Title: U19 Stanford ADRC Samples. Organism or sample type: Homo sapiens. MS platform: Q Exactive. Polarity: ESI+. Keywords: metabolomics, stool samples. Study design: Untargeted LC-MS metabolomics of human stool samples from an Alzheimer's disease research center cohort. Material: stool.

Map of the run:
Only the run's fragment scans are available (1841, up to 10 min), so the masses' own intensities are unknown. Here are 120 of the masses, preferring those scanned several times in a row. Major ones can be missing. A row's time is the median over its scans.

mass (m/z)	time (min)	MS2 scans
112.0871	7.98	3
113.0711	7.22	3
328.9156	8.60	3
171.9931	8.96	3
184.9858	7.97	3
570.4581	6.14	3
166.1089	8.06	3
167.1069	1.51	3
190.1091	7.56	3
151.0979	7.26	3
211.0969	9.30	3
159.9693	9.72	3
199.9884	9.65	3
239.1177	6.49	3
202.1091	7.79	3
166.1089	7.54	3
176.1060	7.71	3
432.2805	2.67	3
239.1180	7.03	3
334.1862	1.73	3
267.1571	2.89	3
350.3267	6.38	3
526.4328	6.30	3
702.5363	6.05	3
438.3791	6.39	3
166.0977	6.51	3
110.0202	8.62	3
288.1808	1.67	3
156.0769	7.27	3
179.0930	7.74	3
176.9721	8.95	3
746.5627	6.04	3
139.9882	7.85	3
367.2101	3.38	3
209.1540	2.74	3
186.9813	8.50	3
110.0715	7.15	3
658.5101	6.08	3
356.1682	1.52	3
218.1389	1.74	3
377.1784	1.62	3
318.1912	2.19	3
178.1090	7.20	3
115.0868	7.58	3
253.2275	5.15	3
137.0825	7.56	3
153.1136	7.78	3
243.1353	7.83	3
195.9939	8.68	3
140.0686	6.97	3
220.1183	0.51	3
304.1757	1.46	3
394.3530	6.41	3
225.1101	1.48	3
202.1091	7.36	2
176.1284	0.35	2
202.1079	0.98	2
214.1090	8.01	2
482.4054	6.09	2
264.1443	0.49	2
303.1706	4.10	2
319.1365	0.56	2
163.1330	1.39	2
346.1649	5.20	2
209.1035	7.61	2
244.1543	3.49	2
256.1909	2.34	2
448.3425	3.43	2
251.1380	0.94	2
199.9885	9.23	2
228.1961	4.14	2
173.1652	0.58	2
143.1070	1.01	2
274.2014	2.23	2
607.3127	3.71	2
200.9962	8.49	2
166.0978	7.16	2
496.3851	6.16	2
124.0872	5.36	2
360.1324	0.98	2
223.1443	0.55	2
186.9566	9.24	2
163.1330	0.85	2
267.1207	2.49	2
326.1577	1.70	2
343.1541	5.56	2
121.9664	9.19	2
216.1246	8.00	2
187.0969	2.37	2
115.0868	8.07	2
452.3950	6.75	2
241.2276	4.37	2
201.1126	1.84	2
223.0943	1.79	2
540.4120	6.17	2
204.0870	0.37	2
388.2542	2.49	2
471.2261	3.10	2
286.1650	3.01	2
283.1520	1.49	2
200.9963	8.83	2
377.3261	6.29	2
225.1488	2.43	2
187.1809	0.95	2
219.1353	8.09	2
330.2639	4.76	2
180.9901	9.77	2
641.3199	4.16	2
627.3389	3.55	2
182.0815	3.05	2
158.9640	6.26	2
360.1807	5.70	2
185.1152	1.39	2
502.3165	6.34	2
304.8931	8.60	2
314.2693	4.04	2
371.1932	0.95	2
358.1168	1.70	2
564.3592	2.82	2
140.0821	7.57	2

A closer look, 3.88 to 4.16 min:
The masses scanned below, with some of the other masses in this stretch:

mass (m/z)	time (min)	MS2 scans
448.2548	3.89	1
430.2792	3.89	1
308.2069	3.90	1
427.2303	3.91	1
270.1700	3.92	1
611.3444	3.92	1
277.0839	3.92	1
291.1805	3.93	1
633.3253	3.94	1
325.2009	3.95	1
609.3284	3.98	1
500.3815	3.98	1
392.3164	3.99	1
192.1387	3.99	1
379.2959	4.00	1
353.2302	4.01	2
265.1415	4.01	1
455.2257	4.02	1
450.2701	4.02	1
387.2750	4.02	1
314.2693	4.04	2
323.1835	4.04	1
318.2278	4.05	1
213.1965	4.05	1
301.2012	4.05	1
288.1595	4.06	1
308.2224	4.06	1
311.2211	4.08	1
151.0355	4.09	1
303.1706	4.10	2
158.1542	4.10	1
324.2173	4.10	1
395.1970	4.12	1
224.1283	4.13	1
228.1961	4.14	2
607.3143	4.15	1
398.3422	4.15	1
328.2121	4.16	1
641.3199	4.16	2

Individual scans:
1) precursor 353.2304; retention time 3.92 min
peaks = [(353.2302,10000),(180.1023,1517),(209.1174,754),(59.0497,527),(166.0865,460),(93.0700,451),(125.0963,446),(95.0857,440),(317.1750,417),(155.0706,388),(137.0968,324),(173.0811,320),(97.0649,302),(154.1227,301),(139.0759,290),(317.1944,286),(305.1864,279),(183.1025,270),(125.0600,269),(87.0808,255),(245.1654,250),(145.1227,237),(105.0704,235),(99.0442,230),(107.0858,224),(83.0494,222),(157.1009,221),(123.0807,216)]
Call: Ion C18H34NaO5+, likely [M+Na]+ of C18H34O5; structure open. A better scan would help confirm this. Estimated probability 0.73.
Annotated peaks: 353.2302 C18H34NaO5+ (precursor); 183.1025 C10H15O3+; 173.0811 C8H13O4+; 157.1009 C12H13+; 155.0706 C8H11O3+; 145.1227 C8H17O2+; 139.0759 C8H11O2+; 137.0968 C9H13O+; 125.0963 C8H13O+; 125.0600 C7H9O2+; 123.0807 C8H11O+; 107.0858 C8H11+; 105.0704 C8H9+; 99.0442 C5H7O2+; 97.0649 C6H9O+; 95.0857 C7H11+; 93.0700 C7H9+; 87.0808 C5H11O+; 83.0494 C5H7O+; 59.0497 C3H7O+

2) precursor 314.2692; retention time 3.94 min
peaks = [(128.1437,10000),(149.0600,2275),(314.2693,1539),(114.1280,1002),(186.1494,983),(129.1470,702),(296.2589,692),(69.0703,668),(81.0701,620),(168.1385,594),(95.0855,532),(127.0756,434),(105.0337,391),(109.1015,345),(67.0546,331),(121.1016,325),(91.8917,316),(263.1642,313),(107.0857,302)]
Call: Ion C18H36NO3+, likely [M+H]+ of C18H35NO3; structure open. Estimated probability 0.75.
Annotated peaks: 314.2693 C18H36NO3+ (precursor); 296.2589 C18H34NO2+ (loss of H2O); 186.1494 C10H20NO2+; 168.1385 C10H18NO+; 128.1437 C8H18N+; 127.0756 C7H11O2+; 114.1280 C7H16N+; 95.0855 C7H11+; 81.0701 C6H9+; 69.0703 C5H9+

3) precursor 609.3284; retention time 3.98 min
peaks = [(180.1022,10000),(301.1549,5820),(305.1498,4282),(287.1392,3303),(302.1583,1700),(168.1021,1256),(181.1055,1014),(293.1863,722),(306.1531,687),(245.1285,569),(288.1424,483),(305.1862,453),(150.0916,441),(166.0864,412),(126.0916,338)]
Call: The ion is C33H45N4O7+. Estimated probability 0.97. Class: Tetrapyrroles and derivatives.
Annotated peaks: 305.1862 C17H25N2O3+; 305.1498 C16H21N2O4+; 301.1549 C17H21N2O3+; 293.1863 C16H25N2O3+; 287.1392 C16H19N2O3+; 245.1285 C14H17N2O2+; 180.1022 C10H14NO2+; 168.1021 C9H14NO2+; 166.0864 C9H12NO2+; 150.0916 C9H12NO+

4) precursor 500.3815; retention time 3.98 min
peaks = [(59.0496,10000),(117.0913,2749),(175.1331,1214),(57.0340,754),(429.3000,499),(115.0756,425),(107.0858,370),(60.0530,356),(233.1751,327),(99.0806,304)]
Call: [M+NH4]+ of C24H50O9; best candidate, uncertain: PPG (8), CC(O)COC(C)COC(C)COC(C)COC(C)COC(C)COC(C)COC(C)CO. Estimated probability 0.57.
Chance of each structure for C24H50O9 [M+NH4]+: PPG (8), CC(O)COC(C)COC(C)COC(C)COC(C)COC(C)COC(C)COC(C)CO: 0.57; CC(O)COC(C)COC(C)COC(C)COCC(C)OCC(C)OCC(C)OCC(C)O: 0.08; other: 0.35
Annotated peaks: 175.1331 C9H19O3+; 117.0913 C6H13O2+; 115.0756 C6H11O2+; 59.0496 C3H7O+; 57.0340 C3H5O+

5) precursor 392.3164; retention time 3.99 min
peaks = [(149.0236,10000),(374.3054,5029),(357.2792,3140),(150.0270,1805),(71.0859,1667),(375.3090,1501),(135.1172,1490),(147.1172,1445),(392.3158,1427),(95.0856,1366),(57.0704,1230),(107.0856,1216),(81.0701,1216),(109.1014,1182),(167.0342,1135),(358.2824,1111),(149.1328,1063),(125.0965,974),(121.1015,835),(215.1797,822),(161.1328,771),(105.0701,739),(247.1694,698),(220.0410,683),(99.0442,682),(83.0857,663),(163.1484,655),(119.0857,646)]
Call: Ion C24H42NO3+, likely [M+H]+ of C24H41NO3; structure open. Estimated probability 0.76. Class: Steroids and steroid derivatives.
Chance of each structure for C24H41NO3 [M+H]+: CC(CCC(=O)O)C1CCC2C3C(O)CC4CC(N)CCC4(C)C3CCC12C: 0.11; CC(CCC(=O)O)C1CCC2C3CCC4CC(N)CCC4(C)C3CC(O)C12C: 0.08; other: 0.81
Annotated peaks: 392.3158 C24H42NO3+ (precursor); 374.3054 C24H40NO2+ (loss of H2O); 357.2792 C24H37O2+ (loss of H2O + NH3); 247.1694 C16H23O2+; 215.1797 C16H23+; 163.1484 C12H19+; 161.1328 C12H17+; 149.1328 C11H17+; 149.0236 C8H5O3+; 147.1172 C11H15+; 135.1172 C10H15+; 125.0965 C8H13O+; 121.1015 C9H13+; 119.0857 C9H11+; 109.1014 C8H13+; 107.0856 C8H11+; 105.0701 C8H9+; 99.0442 C5H7O2+; 95.0856 C7H11+; 83.0857 C6H11+; 81.0701 C6H9+; 71.0859 C5H11+; 57.0704 C4H9+

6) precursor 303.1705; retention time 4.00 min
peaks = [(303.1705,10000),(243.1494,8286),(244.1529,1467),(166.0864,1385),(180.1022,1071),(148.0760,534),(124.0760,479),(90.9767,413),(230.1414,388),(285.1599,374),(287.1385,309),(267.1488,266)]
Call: The ion is C17H23N2O3+. Estimated probability 0.99. Class: Tetrapyrroles and derivatives.
Annotated peaks: 303.1705 C17H23N2O3+ (precursor); 285.1599 C17H21N2O2+ (loss of H2O); 243.1494 C15H19N2O+ (loss of C2H4O2); 180.1022 C10H14NO2+; 166.0864 C9H12NO2+; 148.0760 C9H10NO+; 124.0760 C7H10NO+

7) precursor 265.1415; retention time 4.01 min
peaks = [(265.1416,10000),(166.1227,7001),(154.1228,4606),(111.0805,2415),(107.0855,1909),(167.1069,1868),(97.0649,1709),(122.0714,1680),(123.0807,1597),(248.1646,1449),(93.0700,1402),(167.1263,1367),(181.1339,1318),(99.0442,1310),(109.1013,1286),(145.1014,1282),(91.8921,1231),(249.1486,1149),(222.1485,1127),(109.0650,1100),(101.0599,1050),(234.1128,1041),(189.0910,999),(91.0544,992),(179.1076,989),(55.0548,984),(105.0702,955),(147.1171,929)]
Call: Low-mass fragments fit 154.1228 C9H16NO+, 123.0807 C8H11O+, 122.0714 C6H8N3+, 111.0805 C7H11O+, 109.1013 C8H13+, 109.0650 C7H9O+, 107.0855 C8H11+, 101.0599 C5H9O2+, 99.0442 C5H7O2+, 97.0649 C6H9O+, 93.0700 C7H9+, 55.0548 C4H7+.

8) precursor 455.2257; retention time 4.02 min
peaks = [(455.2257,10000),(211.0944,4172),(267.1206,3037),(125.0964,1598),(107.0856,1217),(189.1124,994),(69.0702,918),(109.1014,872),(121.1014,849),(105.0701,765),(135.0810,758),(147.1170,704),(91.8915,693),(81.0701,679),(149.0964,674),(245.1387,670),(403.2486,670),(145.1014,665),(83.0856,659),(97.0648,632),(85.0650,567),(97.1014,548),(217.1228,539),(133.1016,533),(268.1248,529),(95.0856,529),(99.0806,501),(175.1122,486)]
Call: Tentative composition C21H36NaO9+.
Annotated peaks: 455.2257 C21H36NaO9+ (precursor); 267.1206 C12H20NaO5+; 245.1387 C12H21O5+; 217.1228 C14H17O2+; 211.0944 C9H16NaO4+; 189.1124 C9H17O4+; 175.1122 C12H15O+; 149.0964 C10H13O+; 147.1170 C11H15+; 145.1014 C11H13+; 135.0810 C9H11O+; 133.1016 C10H13+; 125.0964 C8H13O+; 121.1014 C9H13+; 109.1014 C8H13+; 107.0856 C8H11+; 105.0701 C8H9+; 99.0806 C6H11O+; 97.1014 C7H13+; 97.0648 C6H9O+; 95.0856 C7H11+; 85.0650 C5H9O+; 83.0856 C6H11+; 81.0701 C6H9+; 69.0702 C5H9+

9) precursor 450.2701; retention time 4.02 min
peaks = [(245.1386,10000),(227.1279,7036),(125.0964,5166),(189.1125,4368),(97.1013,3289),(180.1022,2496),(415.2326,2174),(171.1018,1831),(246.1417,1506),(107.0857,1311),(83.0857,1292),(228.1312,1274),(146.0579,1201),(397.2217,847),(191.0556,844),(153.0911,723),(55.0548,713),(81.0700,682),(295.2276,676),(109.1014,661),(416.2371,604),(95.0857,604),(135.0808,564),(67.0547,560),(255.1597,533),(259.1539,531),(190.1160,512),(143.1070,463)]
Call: The ion is C21H40NO9+. Estimated probability 1.00. Class: Glycerolipids.
Annotated peaks: 415.2326 C21H35O8+ (loss of H2O + NH3); 397.2217 C21H33O7+ (loss of 2 H2O + NH3); 295.2276 C18H31O3+; 259.1539 C13H23O5+; 255.1597 C14H23O4+; 245.1386 C12H21O5+; 227.1279 C12H19O4+; 191.0556 C7H11O6+; 189.1125 C9H17O4+; 180.1022 C10H14NO2+; 171.1018 C9H15O3+; 153.0911 C9H13O2+; 143.1070 C8H15O2+; 135.0808 C9H11O+; 125.0964 C8H13O+; 109.1014 C8H13+; 107.0857 C8H11+; 97.1013 C7H13+; 95.0857 C7H11+; 83.0857 C6H11+; 81.0700 C6H9+; 67.0547 C5H7+; 55.0548 C4H7+

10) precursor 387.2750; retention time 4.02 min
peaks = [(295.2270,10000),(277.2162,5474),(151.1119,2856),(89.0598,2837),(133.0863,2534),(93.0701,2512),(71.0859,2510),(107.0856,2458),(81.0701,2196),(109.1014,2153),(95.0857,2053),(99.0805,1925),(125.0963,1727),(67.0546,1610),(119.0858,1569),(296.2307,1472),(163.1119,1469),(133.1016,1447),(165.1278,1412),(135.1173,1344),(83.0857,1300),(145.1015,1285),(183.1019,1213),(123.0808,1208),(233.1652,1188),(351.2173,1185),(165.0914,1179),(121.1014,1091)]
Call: Ion C21H39O6+, likely [M+H]+ of C21H38O6; structure open. A better scan would help confirm this. Estimated probability 0.86.
Annotated peaks: 295.2270 C18H31O3+ (loss of C3H8O3); 277.2162 C18H29O2+; 183.1019 C10H15O3+; 165.1278 C11H17O+; 165.0914 C10H13O2+; 163.1119 C11H15O+; 151.1119 C10H15O+; 145.1015 C11H13+; 135.1173 C10H15+; 133.1016 C10H13+; 125.0963 C8H13O+; 123.0808 C8H11O+; 121.1014 C9H13+; 119.0858 C9H11+; 109.1014 C8H13+; 107.0856 C8H11+; 99.0805 C6H11O+; 95.0857 C7H11+; 93.0701 C7H9+; 83.0857 C6H11+; 81.0701 C6H9+; 71.0859 C5H11+; 67.0546 C5H7+

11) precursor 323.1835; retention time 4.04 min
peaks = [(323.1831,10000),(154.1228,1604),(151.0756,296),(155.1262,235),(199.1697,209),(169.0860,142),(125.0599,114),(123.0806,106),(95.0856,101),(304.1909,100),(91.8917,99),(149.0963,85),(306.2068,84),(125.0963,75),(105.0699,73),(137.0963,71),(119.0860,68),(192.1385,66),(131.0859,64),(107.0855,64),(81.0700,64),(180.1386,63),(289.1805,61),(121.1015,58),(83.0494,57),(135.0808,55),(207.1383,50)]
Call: The ion is C16H28NaO5+. This ion alone may not settle the call.

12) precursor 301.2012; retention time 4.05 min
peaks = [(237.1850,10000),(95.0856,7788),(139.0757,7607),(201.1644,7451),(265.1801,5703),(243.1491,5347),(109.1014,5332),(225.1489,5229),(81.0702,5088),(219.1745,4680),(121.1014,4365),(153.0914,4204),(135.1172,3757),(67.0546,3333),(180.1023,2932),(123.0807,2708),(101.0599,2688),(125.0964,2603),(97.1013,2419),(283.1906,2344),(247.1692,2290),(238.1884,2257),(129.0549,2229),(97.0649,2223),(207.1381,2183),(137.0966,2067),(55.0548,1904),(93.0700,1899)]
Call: Ion C16H29O5+, likely [M+H]+ of C16H28O5; structure open. Estimated probability 0.94.
Chance of each structure for C16H28O5 [M+H]+: O=C(O)CCCCCCCC(=O)CCCCCCC(=O)O (in silico): 0.11; other: 0.89
Annotated peaks: 283.1906 C16H27O4+ (loss of H2O); 265.1801 C16H25O3+ (loss of 2 H2O); 247.1692 C16H23O2+ (loss of 3 H2O); 237.1850 C15H25O2+ (loss of CH2O2 + H2O); 225.1489 C13H21O3+ (loss of C3H8O2); 219.1745 C15H23O+; 207.1381 C13H19O2+; 201.1644 C15H21+; 153.0914 C9H13O2+; 139.0757 C8H11O2+; 137.0966 C9H13O+; 135.1172 C10H15+; 129.0549 C6H9O3+; 125.0964 C8H13O+; 123.0807 C8H11O+; 121.1014 C9H13+; 109.1014 C8H13+; 101.0599 C5H9O2+; 97.1013 C7H13+; 97.0649 C6H9O+; 95.0856 C7H11+; 93.0700 C7H9+; 81.0702 C6H9+; 67.0546 C5H7+; 55.0548 C4H7+

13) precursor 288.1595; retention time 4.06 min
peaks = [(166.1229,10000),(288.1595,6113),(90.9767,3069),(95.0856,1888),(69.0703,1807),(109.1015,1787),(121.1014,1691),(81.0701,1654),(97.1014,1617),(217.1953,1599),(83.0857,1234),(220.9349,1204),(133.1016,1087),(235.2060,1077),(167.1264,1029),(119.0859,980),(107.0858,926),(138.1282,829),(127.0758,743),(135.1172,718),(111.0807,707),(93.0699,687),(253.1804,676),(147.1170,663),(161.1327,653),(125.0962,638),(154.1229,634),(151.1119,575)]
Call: Ion C17H22NO3+, likely [M+H]+ of C17H21NO3; structure open. A better scan would help confirm this. Estimated probability 0.89.
Chance of each structure for C17H21NO3 [M+H]+: Feruperin, COc1cc(C=CC=CC(=O)N2CCCCC2)ccc1O: 0.20; other: 0.80
Annotated peaks: 288.1595 C17H22NO3+ (precursor); 166.1229 C10H16NO+; 161.1327 C12H17+; 154.1229 C9H16NO+; 151.1119 C10H15O+; 147.1170 C11H15+; 138.1282 C9H16N+; 135.1172 C10H15+; 133.1016 C10H13+; 127.0758 C7H11O2+; 125.0962 C8H13O+; 121.1014 C9H13+; 119.0859 C9H11+; 111.0807 C7H11O+; 109.1015 C8H13+; 107.0858 C8H11+; 97.1014 C7H13+; 95.0856 C7H11+; 93.0699 C7H9+; 83.0857 C6H11+; 81.0701 C6H9+; 69.0703 C5H9+

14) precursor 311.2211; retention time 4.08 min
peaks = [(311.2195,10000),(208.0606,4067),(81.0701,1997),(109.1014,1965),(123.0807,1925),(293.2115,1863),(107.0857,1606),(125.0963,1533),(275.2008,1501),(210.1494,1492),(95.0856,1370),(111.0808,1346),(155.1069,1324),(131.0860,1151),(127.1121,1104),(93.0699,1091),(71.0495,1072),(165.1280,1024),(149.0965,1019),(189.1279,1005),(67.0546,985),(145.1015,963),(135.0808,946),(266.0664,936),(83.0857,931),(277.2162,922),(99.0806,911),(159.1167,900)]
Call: Precursor loses H2O to 293.2115, 2 H2O to 275.2008. Low-mass fragments fit 165.1280 C11H17O+, 155.1069 C9H15O2+, 149.0965 C10H13O+, 135.0808 C9H11O+, 127.1121 C8H15O+, 125.0963 C8H13O+, 123.0807 C8H11O+, 111.0808 C7H11O+, 109.1014 C8H13+, 107.0857 C8H11+, 99.0806 C6H11O+, 95.0856 C7H11+, 93.0699 C7H9+, 83.0857 C6H11+, 81.0701 C6H9+, 71.0495 C4H7O+, 67.0546 C5H7+.

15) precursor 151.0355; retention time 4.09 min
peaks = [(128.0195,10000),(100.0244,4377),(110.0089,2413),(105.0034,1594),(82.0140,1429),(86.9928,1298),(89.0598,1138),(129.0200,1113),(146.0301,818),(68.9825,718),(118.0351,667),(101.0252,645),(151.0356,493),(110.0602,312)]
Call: Likely magnesium adduct ion: MgC5H7N2O2+. Estimated probability 0.79.

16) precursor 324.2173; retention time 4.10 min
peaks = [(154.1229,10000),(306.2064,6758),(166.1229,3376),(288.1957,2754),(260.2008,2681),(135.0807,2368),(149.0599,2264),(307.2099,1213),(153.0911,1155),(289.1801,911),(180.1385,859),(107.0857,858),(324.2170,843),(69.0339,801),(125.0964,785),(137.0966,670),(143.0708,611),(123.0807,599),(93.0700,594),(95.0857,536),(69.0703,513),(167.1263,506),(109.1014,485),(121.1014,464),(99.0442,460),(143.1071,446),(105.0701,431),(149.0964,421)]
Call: The ion is C18H30NO4+. Estimated probability 1.00.
Annotated peaks: 324.2170 C18H30NO4+ (precursor); 306.2064 C18H28NO3+ (loss of H2O); 289.1801 C18H25O3+ (loss of H2O + NH3); 288.1957 C18H26NO2+ (loss of 2 H2O); 260.2008 C17H26NO+ (loss of CH2O2 + H2O); 180.1385 C11H18NO+; 166.1229 C10H16NO+; 154.1229 C9H16NO+; 153.0911 C9H13O2+; 149.0964 C10H13O+; 149.0599 C9H9O2+; 143.1071 C8H15O2+; 143.0708 C7H11O3+; 137.0966 C9H13O+; 135.0807 C9H11O+; 125.0964 C8H13O+; 123.0807 C8H11O+; 121.1014 C9H13+; 109.1014 C8H13+; 107.0857 C8H11+; 105.0701 C8H9+; 99.0442 C5H7O2+; 95.0857 C7H11+; 93.0700 C7H9+; 69.0703 C5H9+; 69.0339 C4H5O+

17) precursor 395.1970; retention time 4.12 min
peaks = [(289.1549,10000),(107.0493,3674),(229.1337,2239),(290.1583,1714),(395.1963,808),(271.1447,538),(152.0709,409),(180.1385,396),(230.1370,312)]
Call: Ion C23H27N2O4+, likely [M+H]+ of C23H26N2O4; structure open. Estimated probability 0.98.
Annotated peaks: 395.1963 C23H27N2O4+ (precursor); 289.1549 C16H21N2O3+; 271.1447 C16H19N2O2+; 229.1337 C14H17N2O+; 152.0709 C8H10NO2+; 107.0493 C7H7O+

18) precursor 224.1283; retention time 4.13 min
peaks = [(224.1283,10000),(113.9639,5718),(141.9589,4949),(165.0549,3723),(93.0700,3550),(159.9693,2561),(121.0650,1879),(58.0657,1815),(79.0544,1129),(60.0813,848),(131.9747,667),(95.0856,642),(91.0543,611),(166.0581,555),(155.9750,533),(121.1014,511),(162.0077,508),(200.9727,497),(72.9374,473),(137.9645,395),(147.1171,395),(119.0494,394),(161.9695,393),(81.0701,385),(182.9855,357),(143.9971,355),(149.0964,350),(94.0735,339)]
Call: The ion is C12H18NO3+. Estimated probability 0.98.
Annotated peaks: 224.1283 C12H18NO3+ (precursor); 165.0549 C9H9O3+ (loss of C3H9N); 149.0964 C10H13O+ (loss of C2H5NO2); 147.1171 C11H15+ (loss of CH3NO3); 121.1014 C9H13+; 121.0650 C8H9O+; 119.0494 C8H7O+; 95.0856 C7H11+; 93.0700 C7H9+; 91.0543 C7H7+; 81.0701 C6H9+; 79.0544 C6H7+; 60.0813 C3H10N+; 58.0657 C3H8N+

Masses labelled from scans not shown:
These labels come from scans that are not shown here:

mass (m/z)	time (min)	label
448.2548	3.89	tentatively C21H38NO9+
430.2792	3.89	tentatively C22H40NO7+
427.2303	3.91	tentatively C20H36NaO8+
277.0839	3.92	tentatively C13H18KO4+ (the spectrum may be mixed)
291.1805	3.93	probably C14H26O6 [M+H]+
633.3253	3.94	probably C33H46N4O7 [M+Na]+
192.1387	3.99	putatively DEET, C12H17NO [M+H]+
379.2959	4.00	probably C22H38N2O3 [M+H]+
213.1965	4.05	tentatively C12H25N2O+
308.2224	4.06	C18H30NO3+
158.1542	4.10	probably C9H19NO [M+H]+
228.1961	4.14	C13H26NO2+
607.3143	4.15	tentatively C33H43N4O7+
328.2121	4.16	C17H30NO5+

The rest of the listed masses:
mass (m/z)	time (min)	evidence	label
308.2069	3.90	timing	probably [M+NH4]+ of the molecule that gives 291.1805 (C14H26O6)
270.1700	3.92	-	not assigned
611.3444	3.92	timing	probably [M+H]+ of the molecule that gives 633.3253 (C33H46N4O7)
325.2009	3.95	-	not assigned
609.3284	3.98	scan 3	C33H45N4O7+
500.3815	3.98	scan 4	tentatively PPG (8), C24H50O9 [M+NH4]+, usually a lab contaminant
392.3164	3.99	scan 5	probably C24H41NO3 [M+H]+
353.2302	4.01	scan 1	probably C18H34O5 [M+Na]+
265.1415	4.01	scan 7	not assigned
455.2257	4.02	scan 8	tentatively C21H36NaO9+
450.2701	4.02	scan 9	C21H40NO9+
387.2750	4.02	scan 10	probably C21H38O6 [M+H]+
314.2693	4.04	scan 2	probably C18H35NO3 [M+H]+
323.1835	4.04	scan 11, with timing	probably [M+Na]+ of the molecule that gives 301.2012 (C16H28O5)
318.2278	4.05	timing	probably [M+NH4]+ of the molecule that gives 301.2012 (C16H28O5)
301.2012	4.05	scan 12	probably C16H28O5 [M+H]+
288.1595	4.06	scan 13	probably C17H21NO3 [M+H]+
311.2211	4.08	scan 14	not assigned
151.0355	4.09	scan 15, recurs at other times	probably a magnesium adduct ion (perhaps background, or a peak's tail)
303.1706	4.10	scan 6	C17H23N2O3+
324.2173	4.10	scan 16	C18H30NO4+
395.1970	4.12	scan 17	probably C23H26N2O4 [M+H]+
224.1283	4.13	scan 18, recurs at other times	C12H18NO3+ (perhaps background, or a peak's tail)
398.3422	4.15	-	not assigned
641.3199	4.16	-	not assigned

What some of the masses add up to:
- At 3.93 min, 2 masses probably come from one molecule, C14H26O6: 291.1805 [M+H]+ and 308.2069 [M+NH4]+.
- At 3.94 min, 2 masses probably come from one molecule, C33H46N4O7: 633.3253 [M+Na]+ and 611.3444 [M+H]+.
- At 4.05 min, 3 masses probably come from one molecule, C16H28O5: 301.2012 [M+H]+, 323.1835 [M+Na]+ and 318.2278 [M+NH4]+.